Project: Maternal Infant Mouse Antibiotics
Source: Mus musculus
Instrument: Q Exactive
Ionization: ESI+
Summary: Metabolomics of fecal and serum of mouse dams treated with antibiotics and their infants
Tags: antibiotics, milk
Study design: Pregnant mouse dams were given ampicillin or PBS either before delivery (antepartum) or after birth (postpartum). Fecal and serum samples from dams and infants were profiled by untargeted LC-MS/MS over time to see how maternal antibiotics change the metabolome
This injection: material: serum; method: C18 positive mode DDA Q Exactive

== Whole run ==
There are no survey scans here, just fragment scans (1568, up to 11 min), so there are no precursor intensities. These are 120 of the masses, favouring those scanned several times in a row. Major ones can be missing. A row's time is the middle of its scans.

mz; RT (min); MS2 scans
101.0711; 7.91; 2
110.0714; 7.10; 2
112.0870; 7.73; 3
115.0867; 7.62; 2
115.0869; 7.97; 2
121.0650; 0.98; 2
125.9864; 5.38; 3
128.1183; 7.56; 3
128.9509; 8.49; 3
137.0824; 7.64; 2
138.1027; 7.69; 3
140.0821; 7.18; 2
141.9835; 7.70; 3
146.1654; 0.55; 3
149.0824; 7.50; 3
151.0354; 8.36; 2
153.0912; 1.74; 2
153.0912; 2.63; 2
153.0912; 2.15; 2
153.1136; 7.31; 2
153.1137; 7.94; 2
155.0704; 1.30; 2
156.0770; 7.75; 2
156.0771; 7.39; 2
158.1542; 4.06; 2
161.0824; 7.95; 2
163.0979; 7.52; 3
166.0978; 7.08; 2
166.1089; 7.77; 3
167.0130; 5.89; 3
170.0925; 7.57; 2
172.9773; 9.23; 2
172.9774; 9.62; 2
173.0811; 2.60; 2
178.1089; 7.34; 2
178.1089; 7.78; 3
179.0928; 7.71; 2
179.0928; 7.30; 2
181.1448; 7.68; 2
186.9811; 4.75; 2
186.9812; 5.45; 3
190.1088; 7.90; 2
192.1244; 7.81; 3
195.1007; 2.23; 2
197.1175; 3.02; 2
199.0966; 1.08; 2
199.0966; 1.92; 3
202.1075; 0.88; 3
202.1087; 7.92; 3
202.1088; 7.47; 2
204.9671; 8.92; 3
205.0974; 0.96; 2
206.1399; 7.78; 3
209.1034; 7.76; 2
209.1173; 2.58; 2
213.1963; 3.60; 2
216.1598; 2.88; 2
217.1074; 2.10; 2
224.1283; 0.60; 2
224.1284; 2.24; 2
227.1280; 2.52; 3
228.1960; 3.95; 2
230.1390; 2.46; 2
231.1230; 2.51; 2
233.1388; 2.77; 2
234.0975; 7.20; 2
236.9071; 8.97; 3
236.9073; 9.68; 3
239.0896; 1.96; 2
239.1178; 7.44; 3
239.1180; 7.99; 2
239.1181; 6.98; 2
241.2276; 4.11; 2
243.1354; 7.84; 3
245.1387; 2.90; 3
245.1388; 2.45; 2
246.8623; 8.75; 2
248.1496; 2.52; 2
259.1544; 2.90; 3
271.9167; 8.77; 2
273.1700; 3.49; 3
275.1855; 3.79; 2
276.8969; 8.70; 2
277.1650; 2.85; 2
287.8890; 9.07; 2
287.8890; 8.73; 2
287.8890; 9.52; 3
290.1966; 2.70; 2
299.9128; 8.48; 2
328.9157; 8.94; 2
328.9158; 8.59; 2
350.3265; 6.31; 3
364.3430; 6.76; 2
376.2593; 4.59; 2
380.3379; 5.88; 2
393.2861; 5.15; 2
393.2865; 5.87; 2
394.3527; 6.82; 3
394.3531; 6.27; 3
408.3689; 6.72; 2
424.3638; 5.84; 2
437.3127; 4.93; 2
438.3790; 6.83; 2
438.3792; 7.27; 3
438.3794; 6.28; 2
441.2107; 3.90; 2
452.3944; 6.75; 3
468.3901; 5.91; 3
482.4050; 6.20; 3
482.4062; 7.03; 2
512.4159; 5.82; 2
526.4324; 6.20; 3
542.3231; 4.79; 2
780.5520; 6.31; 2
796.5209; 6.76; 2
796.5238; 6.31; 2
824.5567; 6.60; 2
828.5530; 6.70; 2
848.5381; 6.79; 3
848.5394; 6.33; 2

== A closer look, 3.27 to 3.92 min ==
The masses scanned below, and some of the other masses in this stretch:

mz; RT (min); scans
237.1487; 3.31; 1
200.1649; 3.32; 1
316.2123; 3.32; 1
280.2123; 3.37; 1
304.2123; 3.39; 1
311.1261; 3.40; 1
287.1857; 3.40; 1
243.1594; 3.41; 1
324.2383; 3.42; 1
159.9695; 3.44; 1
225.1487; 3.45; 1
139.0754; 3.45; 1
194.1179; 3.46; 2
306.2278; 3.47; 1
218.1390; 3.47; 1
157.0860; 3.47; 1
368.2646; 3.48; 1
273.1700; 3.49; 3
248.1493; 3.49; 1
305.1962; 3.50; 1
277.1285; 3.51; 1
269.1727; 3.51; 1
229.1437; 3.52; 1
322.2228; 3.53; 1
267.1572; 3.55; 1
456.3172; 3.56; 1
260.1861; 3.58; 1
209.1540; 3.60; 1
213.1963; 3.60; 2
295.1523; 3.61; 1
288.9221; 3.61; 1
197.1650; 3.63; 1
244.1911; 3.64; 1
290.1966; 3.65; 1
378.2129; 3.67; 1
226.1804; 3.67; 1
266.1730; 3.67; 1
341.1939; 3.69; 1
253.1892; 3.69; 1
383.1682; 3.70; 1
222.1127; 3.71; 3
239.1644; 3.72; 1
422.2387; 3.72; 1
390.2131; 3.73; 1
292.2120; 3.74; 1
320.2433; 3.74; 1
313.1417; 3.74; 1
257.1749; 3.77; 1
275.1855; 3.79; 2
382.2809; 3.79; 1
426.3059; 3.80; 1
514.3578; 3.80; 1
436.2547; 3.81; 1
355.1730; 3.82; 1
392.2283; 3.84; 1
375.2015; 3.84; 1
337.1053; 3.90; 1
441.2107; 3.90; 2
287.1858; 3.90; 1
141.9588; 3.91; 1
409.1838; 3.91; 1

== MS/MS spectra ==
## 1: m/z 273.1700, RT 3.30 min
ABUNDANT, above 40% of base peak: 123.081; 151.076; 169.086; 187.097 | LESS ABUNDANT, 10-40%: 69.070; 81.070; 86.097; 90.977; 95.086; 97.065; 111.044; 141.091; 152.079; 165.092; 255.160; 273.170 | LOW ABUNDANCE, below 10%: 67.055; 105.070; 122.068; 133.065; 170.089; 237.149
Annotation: Neutral losses: H2O to 255.160. Fragments with one fitting formula: 169.086 C9H13O3+, 141.091 C8H13O2+, 123.081 C8H11O+, 111.044 C6H7O2+, 97.065 C6H9O+, 95.086 C7H11+, 86.097 C5H12N+, 81.070 C6H9+, 69.070 C5H9+, 67.055 C5H7+. Commonly read as 86.097 (leucine or isoleucine immonium), though other structures fit.

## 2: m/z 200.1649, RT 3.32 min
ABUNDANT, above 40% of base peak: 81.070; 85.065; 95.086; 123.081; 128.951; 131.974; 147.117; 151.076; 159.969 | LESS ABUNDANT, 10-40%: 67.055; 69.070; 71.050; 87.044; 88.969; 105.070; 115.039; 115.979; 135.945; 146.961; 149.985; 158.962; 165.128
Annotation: Ion formula C11H22NO2+; adduct and structure open. Confidence 0.96.
Annotated peaks:
- 67.055 C5H7+
- 69.070 C5H9+
- 71.050 C4H7O+
- 81.070 C6H9+
- 85.065 C5H9O+
- 87.044 C4H7O2+
- 95.086 C7H11+
- 105.070 C8H9+
- 123.081 C8H11O+
- 147.117 C11H15+ (2 H2O + NH3 lost)
- 165.128 C11H17O+ (H2O + NH3 lost)

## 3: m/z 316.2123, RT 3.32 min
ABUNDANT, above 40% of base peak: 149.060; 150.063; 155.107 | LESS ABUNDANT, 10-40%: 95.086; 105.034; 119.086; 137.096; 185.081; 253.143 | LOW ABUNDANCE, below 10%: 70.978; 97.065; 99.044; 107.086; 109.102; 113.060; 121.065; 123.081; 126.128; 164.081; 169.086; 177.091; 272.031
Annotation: Tentative composition C16H30NO5+. Confidence 0.86.
Annotated peaks:
- 95.086 C7H11+
- 97.065 C6H9O+
- 99.044 C5H7O2+
- 105.034 C7H5O+
- 107.086 C8H11+
- 109.102 C8H13+
- 113.060 C6H9O2+
- 119.086 C9H11+
- 121.065 C8H9O+
- 123.081 C8H11O+
- 126.128 C8H16N+
- 137.096 C9H13O+
- 149.060 C9H9O2+
- 155.107 C9H15O2+
- 169.086 C9H13O3+
- 185.081 C9H13O4+
- 253.143 C14H21O4+

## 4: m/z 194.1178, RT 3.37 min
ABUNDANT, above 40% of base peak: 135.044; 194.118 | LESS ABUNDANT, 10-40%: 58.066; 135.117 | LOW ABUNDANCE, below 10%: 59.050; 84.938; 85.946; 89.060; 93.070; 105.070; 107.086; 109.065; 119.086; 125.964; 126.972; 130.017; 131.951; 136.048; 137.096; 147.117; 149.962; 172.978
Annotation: Tentative composition C11H16NO2+. Confidence 0.66.
Annotated peaks:
- 58.066 C3H8N+
- 59.050 C3H7O+
- 93.070 C7H9+
- 105.070 C8H9+ (C3H7NO2 lost)
- 107.086 C8H11+ (C3H5NO2 lost)
- 109.065 C7H9O+ (C4H7NO lost)
- 119.086 C9H11+ (C2H5NO2 lost)
- 135.044 C8H7O2+ (C3H9N lost)
- 135.117 C10H15+ (CHNO2 lost)
- 137.096 C9H13O+ (C2H3NO lost)
- 194.118 C11H16NO2+ precursor
Candidates for C11H16NO2 [M]+, with the chance of each:
- (3-carboxyphenyl)methyl-trimethylazanium, C[N+](C)(C)Cc1cccc(C(=O)O)c1 0.35
- (4-carboxyphenyl)methyl-trimethylazanium, C[N+](C)(C)Cc1ccc(C(=O)O)cc1 0.05
- not listed 0.60

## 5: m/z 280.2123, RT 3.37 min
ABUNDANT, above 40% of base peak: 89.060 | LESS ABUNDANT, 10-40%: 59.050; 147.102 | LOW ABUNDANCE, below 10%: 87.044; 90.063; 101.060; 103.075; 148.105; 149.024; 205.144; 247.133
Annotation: Tentative composition C13H30NO5+. Confidence 0.51.
Annotated peaks:
- 59.050 C3H7O+
- 87.044 C4H7O2+
- 89.060 C4H9O2+
- 101.060 C5H9O2+
- 103.075 C5H11O2+
- 147.102 C7H15O3+
- 205.144 C10H21O4+ (C3H9NO lost)

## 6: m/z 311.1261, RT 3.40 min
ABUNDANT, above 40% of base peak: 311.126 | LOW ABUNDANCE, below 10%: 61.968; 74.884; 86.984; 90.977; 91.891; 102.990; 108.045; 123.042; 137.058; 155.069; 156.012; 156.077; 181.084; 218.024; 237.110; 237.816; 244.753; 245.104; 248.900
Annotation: Tentative composition C14H24KO5+. Another ion of the same compound would help confirm this.

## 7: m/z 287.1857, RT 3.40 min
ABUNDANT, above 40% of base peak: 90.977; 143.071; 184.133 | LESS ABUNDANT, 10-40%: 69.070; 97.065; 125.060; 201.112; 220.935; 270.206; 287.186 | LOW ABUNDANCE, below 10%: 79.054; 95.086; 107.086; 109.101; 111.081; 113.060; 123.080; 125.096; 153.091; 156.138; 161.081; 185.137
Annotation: Ion formula C15H27O5+; adduct and structure open. Another ion of the same compound would help confirm this. Much of the strong signal is not assigned to this ion.

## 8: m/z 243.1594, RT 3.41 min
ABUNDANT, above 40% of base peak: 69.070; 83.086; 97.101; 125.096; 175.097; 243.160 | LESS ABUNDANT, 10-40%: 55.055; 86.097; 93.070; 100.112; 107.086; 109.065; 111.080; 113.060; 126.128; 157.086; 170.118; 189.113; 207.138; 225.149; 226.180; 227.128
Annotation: Neutral losses: H2O to 225.149, 2 H2O to 207.138, C5H8 to 175.097, C6H10O4 to 97.101. Fragments with one fitting formula: 170.118 C9H16NO2+, 157.086 C8H13O3+, 126.128 C8H16N+, 125.096 C8H13O+, 113.060 C6H9O2+, 111.080 C7H11O+, 109.065 C7H9O+, 107.086 C8H11+, 100.112 C6H14N+, 97.101 C7H13+, 93.070 C7H9+, 86.097 C5H12N+, 83.086 C6H11+, 69.070 C5H9+. Commonly read as 86.097 (leucine or isoleucine immonium), though other structures fit.

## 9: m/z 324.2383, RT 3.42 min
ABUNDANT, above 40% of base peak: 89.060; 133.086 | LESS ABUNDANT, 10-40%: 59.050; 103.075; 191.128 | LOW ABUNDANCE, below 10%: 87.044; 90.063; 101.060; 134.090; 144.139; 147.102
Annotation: Ion C15H34NO6+, likely [M+NH4]+ of C15H30O6; structure open. Confidence 0.86.
Annotated peaks:
- 59.050 C3H7O+
- 87.044 C4H7O2+
- 89.060 C4H9O2+
- 101.060 C5H9O2+
- 103.075 C5H11O2+
- 133.086 C6H13O3+
- 147.102 C7H15O3+
- 191.128 C9H19O4+

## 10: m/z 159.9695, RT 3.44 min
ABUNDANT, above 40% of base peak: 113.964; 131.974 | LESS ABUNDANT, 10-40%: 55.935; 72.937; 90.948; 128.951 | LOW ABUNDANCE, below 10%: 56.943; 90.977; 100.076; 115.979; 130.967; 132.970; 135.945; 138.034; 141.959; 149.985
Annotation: Reads as inorganic or metal-containing ion. Confidence 0.80.

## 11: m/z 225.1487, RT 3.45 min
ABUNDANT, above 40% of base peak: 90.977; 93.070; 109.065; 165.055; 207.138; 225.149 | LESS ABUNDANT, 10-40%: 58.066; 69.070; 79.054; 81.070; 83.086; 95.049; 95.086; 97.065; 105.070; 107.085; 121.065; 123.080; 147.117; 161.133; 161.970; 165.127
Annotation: Ion formula C13H21O3+; adduct and structure open. Confidence 1.00.
Annotated peaks:
- 69.070 C5H9+
- 79.054 C6H7+
- 81.070 C6H9+
- 83.086 C6H11+
- 93.070 C7H9+
- 95.049 C6H7O+
- 95.086 C7H11+
- 97.065 C6H9O+
- 105.070 C8H9+
- 107.085 C8H11+
- 109.065 C7H9O+
- 121.065 C8H9O+
- 123.080 C8H11O+
- 147.117 C11H15+ (C2H6O3 lost)
- 161.133 C12H17+ (CH2O2 + H2O lost)
- 165.127 C11H17O+ (C2H4O2 lost)
- 207.138 C13H19O2+ (H2O lost)
- 225.149 C13H21O3+ precursor

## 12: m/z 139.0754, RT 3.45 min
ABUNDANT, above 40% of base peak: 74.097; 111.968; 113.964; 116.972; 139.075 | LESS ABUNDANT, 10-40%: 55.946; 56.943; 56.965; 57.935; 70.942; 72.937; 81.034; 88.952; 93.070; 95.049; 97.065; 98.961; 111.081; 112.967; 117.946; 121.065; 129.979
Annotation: Ion formula C8H11O2+; adduct and structure open. Another ion of the same compound would help confirm this. Much of the strong signal is not assigned to this ion.

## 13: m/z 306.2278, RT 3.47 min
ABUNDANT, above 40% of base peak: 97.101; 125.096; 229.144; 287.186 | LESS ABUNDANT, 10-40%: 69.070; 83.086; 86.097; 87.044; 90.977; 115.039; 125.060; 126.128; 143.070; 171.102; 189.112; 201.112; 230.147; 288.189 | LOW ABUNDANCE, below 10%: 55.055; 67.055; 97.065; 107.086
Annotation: Ion formula C15H32NO5+; adduct and structure open. Another ion of the same compound would help confirm this. Confidence 0.97.
Annotated peaks:
- 55.055 C4H7+
- 67.055 C5H7+
- 69.070 C5H9+
- 83.086 C6H11+
- 86.097 C5H12N+
- 87.044 C4H7O2+
- 97.065 C6H9O+
- 97.101 C7H13+
- 107.086 C8H11+
- 115.039 C5H7O3+
- 125.060 C7H9O2+
- 125.096 C8H13O+
- 126.128 C8H16N+
- 143.070 C7H11O3+
- 189.112 C9H17O4+
- 229.144 C12H21O4+

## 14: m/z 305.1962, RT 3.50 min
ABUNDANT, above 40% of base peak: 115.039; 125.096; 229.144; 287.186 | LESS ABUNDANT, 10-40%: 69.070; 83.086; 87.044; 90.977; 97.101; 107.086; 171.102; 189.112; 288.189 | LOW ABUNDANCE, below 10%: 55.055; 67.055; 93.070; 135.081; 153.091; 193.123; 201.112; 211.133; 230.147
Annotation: Ion C15H29O6+, likely [M+H]+ of C15H28O6; structure open. Confidence 0.98. Class: Fatty Acyls.
Annotated peaks:
- 55.055 C4H7+
- 67.055 C5H7+
- 69.070 C5H9+
- 83.086 C6H11+
- 87.044 C4H7O2+
- 93.070 C7H9+
- 97.101 C7H13+
- 107.086 C8H11+
- 115.039 C5H7O3+
- 125.096 C8H13O+
- 135.081 C9H11O+
- 153.091 C9H13O2+
- 171.102 C9H15O3+
- 189.112 C9H17O4+
- 193.123 C12H17O2+
- 201.112 C10H17O4+
- 211.133 C12H19O3+
- 229.144 C12H21O4+ (C3H8O2 lost)
- 287.186 C15H27O5+ (H2O lost)
Candidates for C15H28O6 [M+H]+, with the chance of each:
- bis(3-hydroxy-2,2-dimethylpropyl) pentanedioate, CC(C)(CO)COC(=O)CCCC(=O)OCC(C)(C)CO 0.16
- O=C(CCCC(=O)OCCCCCO)OCCCCCO (in silico) 0.05
- not listed 0.79

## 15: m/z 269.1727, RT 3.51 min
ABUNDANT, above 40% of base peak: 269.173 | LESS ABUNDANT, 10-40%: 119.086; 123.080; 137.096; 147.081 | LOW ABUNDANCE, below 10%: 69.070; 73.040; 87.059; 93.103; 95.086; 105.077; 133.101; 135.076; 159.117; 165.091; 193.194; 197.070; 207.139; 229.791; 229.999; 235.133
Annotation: Ion formula C13H26NaO4+; adduct and structure open. Another ion of the same compound would help confirm this.

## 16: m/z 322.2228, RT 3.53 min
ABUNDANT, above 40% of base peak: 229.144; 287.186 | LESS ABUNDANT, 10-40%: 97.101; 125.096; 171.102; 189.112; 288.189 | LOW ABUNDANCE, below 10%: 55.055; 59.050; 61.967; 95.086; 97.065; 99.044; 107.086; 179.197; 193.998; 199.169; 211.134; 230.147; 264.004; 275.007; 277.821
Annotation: Elutes with scan 14, and the two masses fit one molecule, C15H28O6, as [M+H]+ there and [M+NH4]+ here. Tentatively bis(3-hydroxypropyl) nonanedioate, O=C(CCCCCCCC(=O)OCCCO)OCCCO or a related isomer (C15H28O6, [M+NH4]+). Confidence 0.51.
Annotated peaks:
- 55.055 C4H7+
- 59.050 C3H7O+
- 95.086 C7H11+
- 97.065 C6H9O+
- 97.101 C7H13+
- 99.044 C5H7O2+
- 107.086 C8H11+
- 125.096 C8H13O+
- 171.102 C9H15O3+
- 189.112 C9H17O4+
- 199.169 C12H23O2+
- 211.134 C12H19O3+
- 229.144 C12H21O4+
- 287.186 C15H27O5+ (H2O + NH3 lost)
Candidates for C15H28O6 [M+NH4]+, with the chance of each:
- bis(3-hydroxypropyl) nonanedioate, O=C(CCCCCCCC(=O)OCCCO)OCCCO 0.41
- bis(2-hydroxypropyl) nonanedioate, CC(O)COC(=O)CCCCCCCC(=O)OCC(C)O 0.11
- not listed 0.48

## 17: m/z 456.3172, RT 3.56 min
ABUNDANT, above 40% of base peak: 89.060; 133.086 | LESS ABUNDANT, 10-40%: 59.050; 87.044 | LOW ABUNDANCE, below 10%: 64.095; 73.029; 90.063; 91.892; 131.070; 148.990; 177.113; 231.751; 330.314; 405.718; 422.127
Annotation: Ion C21H46NO9+, likely [M+NH4]+ of C21H42O9; structure open. Confidence 0.93.
Annotated peaks:
- 59.050 C3H7O+
- 87.044 C4H7O2+
- 89.060 C4H9O2+
- 133.086 C6H13O3+
- 177.113 C8H17O4+

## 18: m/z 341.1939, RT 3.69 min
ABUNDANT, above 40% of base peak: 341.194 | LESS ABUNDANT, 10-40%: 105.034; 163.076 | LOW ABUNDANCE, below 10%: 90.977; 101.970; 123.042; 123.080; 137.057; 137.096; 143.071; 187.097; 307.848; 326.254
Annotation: Ion C16H30NaO6+, likely [M+Na]+ of C16H30O6; structure open. Another ion of the same compound would help confirm this. Confidence 0.91.
Annotated peaks:
- 105.034 C7H5O+
- 123.042 C5H8NaO2+
- 137.057 C6H10NaO2+
- 137.096 C9H13O+
- 163.076 C10H11O2+
- 187.097 C9H15O4+
- 341.194 C16H30NaO6+ precursor

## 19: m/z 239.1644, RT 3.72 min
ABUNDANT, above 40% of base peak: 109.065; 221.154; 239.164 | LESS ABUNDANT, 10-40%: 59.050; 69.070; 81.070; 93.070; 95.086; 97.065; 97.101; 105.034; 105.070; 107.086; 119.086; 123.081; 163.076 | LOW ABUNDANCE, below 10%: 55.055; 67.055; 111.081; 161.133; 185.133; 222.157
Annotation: Ion formula C14H23O3+; adduct and structure open. Confidence 0.99.
Annotated peaks:
- 55.055 C4H7+
- 59.050 C3H7O+
- 67.055 C5H7+
- 69.070 C5H9+
- 81.070 C6H9+
- 93.070 C7H9+
- 95.086 C7H11+
- 97.065 C6H9O+
- 97.101 C7H13+
- 105.034 C7H5O+
- 105.070 C8H9+
- 107.086 C8H11+
- 109.065 C7H9O+
- 111.081 C7H11O+
- 119.086 C9H11+
- 123.081 C8H11O+
- 161.133 C12H17+ (C2H6O3 lost)
- 185.133 C14H17+ (3 H2O lost)
- 221.154 C14H21O2+ (H2O lost)
- 239.164 C14H23O3+ precursor

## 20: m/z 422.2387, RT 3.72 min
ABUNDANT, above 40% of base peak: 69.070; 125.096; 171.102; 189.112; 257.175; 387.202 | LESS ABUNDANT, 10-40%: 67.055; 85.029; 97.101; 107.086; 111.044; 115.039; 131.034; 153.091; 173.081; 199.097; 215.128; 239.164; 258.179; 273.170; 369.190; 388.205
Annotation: Ion C19H36NO9+, likely [M+NH4]+ of C19H32O9; structure open. Confidence 0.96.
Annotated peaks:
- 67.055 C5H7+
- 69.070 C5H9+
- 85.029 C4H5O2+
- 97.101 C7H13+
- 107.086 C8H11+
- 111.044 C6H7O2+
- 115.039 C5H7O3+
- 125.096 C8H13O+
- 131.034 C5H7O4+
- 153.091 C9H13O2+
- 171.102 C9H15O3+
- 173.081 C8H13O4+
- 189.112 C9H17O4+
- 199.097 C10H15O4+
- 215.128 C11H19O4+
- 239.164 C14H23O3+
- 257.175 C14H25O4+
- 273.170 C14H25O5+
- 369.190 C19H29O7+ (2 H2O + NH3 lost)
- 387.202 C19H31O8+ (H2O + NH3 lost)

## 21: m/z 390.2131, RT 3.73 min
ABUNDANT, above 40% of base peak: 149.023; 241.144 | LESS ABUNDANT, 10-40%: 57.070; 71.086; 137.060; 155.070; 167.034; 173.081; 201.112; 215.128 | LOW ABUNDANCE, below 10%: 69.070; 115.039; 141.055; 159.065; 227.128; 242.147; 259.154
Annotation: Ion C18H32NO8+, likely [M+NH4]+ of C18H28O8; structure open. Confidence 0.96.
Annotated peaks:
- 57.070 C4H9+
- 69.070 C5H9+
- 71.086 C5H11+
- 137.060 C8H9O2+
- 141.055 C7H9O3+
- 149.023 C8H5O3+
- 155.070 C8H11O3+
- 159.065 C7H11O4+
- 167.034 C8H7O4+
- 173.081 C8H13O4+
- 201.112 C10H17O4+
- 215.128 C11H19O4+
- 227.128 C12H19O4+
- 241.144 C13H21O4+
- 259.154 C13H23O5+

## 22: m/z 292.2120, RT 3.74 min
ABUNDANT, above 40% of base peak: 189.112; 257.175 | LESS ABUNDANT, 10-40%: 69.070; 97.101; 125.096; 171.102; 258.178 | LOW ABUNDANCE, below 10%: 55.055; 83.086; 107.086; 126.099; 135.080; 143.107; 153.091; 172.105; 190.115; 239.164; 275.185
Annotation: [M+NH4]+ of C14H26O5; best candidate, uncertain: neopentyl glycol azelate, CC(C)(CO)COC(=O)CCCCCCCC(=O)O. Confidence 0.54. Class: Hydroxy acids and derivatives.
Annotated peaks:
- 69.070 C5H9+
- 83.086 C6H11+
- 97.101 C7H13+
- 107.086 C8H11+
- 125.096 C8H13O+
- 189.112 C9H17O4+
- 257.175 C14H25O4+ (H2O + NH3 lost)
Candidates for C14H26O5 [M+NH4]+, with the chance of each:
- neopentyl glycol azelate, CC(C)(CO)COC(=O)CCCCCCCC(=O)O 0.54
- 9-(5-hydroxypentoxy)-9-oxononanoic acid, O=C(O)CCCCCCCC(=O)OCCCCCO 0.04
- not listed 0.42

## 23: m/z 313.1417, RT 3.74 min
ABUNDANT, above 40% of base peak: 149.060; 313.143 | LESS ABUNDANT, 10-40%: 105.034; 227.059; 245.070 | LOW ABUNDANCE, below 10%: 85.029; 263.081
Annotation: Appears at about the same time as scan 22, and together they fit one molecule, C14H26O5, as [M+NH4]+ there and [M+K]+ here. That would make the ion C14H26KO5+.
Annotated peaks:
- 105.034 C7H5O+
- 149.060 C9H9O2+
- 313.143 C14H26KO5+ precursor

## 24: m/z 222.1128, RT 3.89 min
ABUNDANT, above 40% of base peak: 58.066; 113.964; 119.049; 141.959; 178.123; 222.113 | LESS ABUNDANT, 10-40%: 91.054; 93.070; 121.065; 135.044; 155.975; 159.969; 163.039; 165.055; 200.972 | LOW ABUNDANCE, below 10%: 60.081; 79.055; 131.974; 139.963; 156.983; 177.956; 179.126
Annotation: Ion formula C12H16NO3+; adduct and structure open. Confidence 1.00.
Annotated peaks:
- 58.066 C3H8N+
- 60.081 C3H10N+
- 79.055 C6H7+
- 91.054 C7H7+
- 93.070 C7H9+
- 119.049 C8H7O+
- 121.065 C8H9O+
- 135.044 C8H7O2+ (C4H9NO lost)
- 163.039 C9H7O3+ (C3H9N lost)
- 165.055 C9H9O3+ (C3H7N lost)
- 178.123 C11H16NO+ (CO2 lost)
- 222.113 C12H16NO3+ precursor

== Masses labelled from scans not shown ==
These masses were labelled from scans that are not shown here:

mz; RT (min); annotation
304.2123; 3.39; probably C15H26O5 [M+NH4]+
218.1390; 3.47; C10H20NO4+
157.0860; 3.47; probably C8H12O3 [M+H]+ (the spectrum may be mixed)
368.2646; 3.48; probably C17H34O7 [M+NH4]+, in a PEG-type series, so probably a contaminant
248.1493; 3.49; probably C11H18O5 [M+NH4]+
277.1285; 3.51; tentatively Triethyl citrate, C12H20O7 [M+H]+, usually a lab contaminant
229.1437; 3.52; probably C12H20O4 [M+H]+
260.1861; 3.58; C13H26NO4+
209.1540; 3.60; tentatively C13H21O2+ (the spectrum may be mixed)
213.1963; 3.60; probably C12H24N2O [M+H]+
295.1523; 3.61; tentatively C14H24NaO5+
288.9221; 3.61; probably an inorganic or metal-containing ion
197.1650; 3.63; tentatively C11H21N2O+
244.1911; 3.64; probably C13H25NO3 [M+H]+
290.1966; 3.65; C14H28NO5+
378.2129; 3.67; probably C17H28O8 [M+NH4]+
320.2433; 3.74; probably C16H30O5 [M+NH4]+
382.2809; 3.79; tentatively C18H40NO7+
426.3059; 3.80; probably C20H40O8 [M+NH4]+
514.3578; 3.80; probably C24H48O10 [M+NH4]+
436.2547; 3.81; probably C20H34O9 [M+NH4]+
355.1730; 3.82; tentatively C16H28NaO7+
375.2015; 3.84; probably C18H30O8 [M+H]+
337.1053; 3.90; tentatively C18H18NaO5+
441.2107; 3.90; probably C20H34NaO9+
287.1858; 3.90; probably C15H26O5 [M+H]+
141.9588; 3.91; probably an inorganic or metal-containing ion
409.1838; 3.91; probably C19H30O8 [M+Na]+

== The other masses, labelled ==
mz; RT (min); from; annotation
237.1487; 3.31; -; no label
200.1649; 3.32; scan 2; C11H22NO2+
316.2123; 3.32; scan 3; tentatively C16H30NO5+
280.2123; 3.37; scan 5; tentatively C13H30NO5+, in a PEG-type series, so probably a contaminant
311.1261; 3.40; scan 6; tentatively C14H24KO5+
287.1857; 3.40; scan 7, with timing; probably [M+H]+ of the molecule that gives 304.2123 (C15H26O5)
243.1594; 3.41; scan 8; no label
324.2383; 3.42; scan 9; probably C15H30O6 [M+NH4]+, in a PEG-type series, so probably a contaminant
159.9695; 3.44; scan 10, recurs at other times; probably an inorganic or metal-containing ion (perhaps background, or a peak's tail)
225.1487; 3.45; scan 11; C13H21O3+
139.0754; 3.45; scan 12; probably C8H11O2+ (the spectrum may be mixed)
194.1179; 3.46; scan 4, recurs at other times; tentatively C11H16NO2+ (perhaps background, or a peak's tail)
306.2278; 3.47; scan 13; probably C15H32NO5+
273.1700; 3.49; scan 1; no label
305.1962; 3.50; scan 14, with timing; probably [M+H]+ of the molecule that gives 322.2228 (tentatively bis(3-hydroxypropyl) nonanedioate or an isomer), usually a lab contaminant
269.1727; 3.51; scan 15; probably C13H26NaO4+
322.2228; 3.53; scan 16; tentatively bis(3-hydroxypropyl) nonanedioate or an isomer, C15H28O6 [M+NH4]+, usually a lab contaminant
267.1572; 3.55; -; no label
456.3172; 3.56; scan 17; probably C21H42O9 [M+NH4]+, in a PEG-type series, so probably a contaminant
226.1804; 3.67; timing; probably [M+H-H2O]+ of the molecule that gives 244.1911 (C13H25NO3)
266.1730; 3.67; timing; probably [M+Na]+ of the molecule that gives 244.1911 (C13H25NO3)
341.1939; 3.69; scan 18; probably C16H30O6 [M+Na]+
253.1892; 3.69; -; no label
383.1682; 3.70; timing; probably [M+Na]+ of the molecule that gives 378.2129 (C17H28O8)
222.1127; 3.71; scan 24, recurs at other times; C12H16NO3+ (perhaps background, or a peak's tail)
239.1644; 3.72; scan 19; C14H23O3+
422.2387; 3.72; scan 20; probably C19H32O9 [M+NH4]+
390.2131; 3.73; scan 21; probably C18H28O8 [M+NH4]+
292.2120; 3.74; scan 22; tentatively neopentyl glycol azelate, C14H26O5 [M+NH4]+, usually a lab contaminant
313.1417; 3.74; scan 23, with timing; probably [M+K]+ of the molecule that gives 292.2120 (tentatively neopentyl glycol azelate), usually a lab contaminant
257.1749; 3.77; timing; probably [M+H-H2O]+ of the molecule that gives 292.2120 (tentatively neopentyl glycol azelate), usually a lab contaminant
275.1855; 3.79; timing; probably [M+H]+ of the molecule that gives 292.2120 (tentatively neopentyl glycol azelate), usually a lab contaminant
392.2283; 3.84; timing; probably [M+NH4]+ of the molecule that gives 375.2015 (C18H30O8)

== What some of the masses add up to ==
- At 3.39 min, 2 masses probably come from one molecule, C15H26O5: 304.2123 [M+NH4]+ and 287.1857 [M+H]+.
- At 3.53 min, 2 masses probably come from one molecule, tentatively bis(3-hydroxypropyl) nonanedioate or an isomer (C15H28O6), usually a lab contaminant: 322.2228 [M+NH4]+ and 305.1962 [M+H]+.
- At 3.64 min, 3 masses probably come from one molecule, C13H25NO3: 244.1911 [M+H]+, 266.1730 [M+Na]+ and 226.1804 [M+H-H2O]+.
- At 3.67 min, 2 masses probably come from one molecule, C17H28O8: 378.2129 [M+NH4]+ and 383.1682 [M+Na]+.
- At 3.74 min, 4 masses probably come from one molecule, tentatively neopentyl glycol azelate (C14H26O5), usually a lab contaminant: 292.2120 [M+NH4]+, 275.1855 [M+H]+, 313.1417 [M+K]+ and 257.1749 [M+H-H2O]+.
- At 3.84 min, 2 masses probably come from one molecule, C18H30O8: 375.2015 [M+H]+ and 392.2283 [M+NH4]+.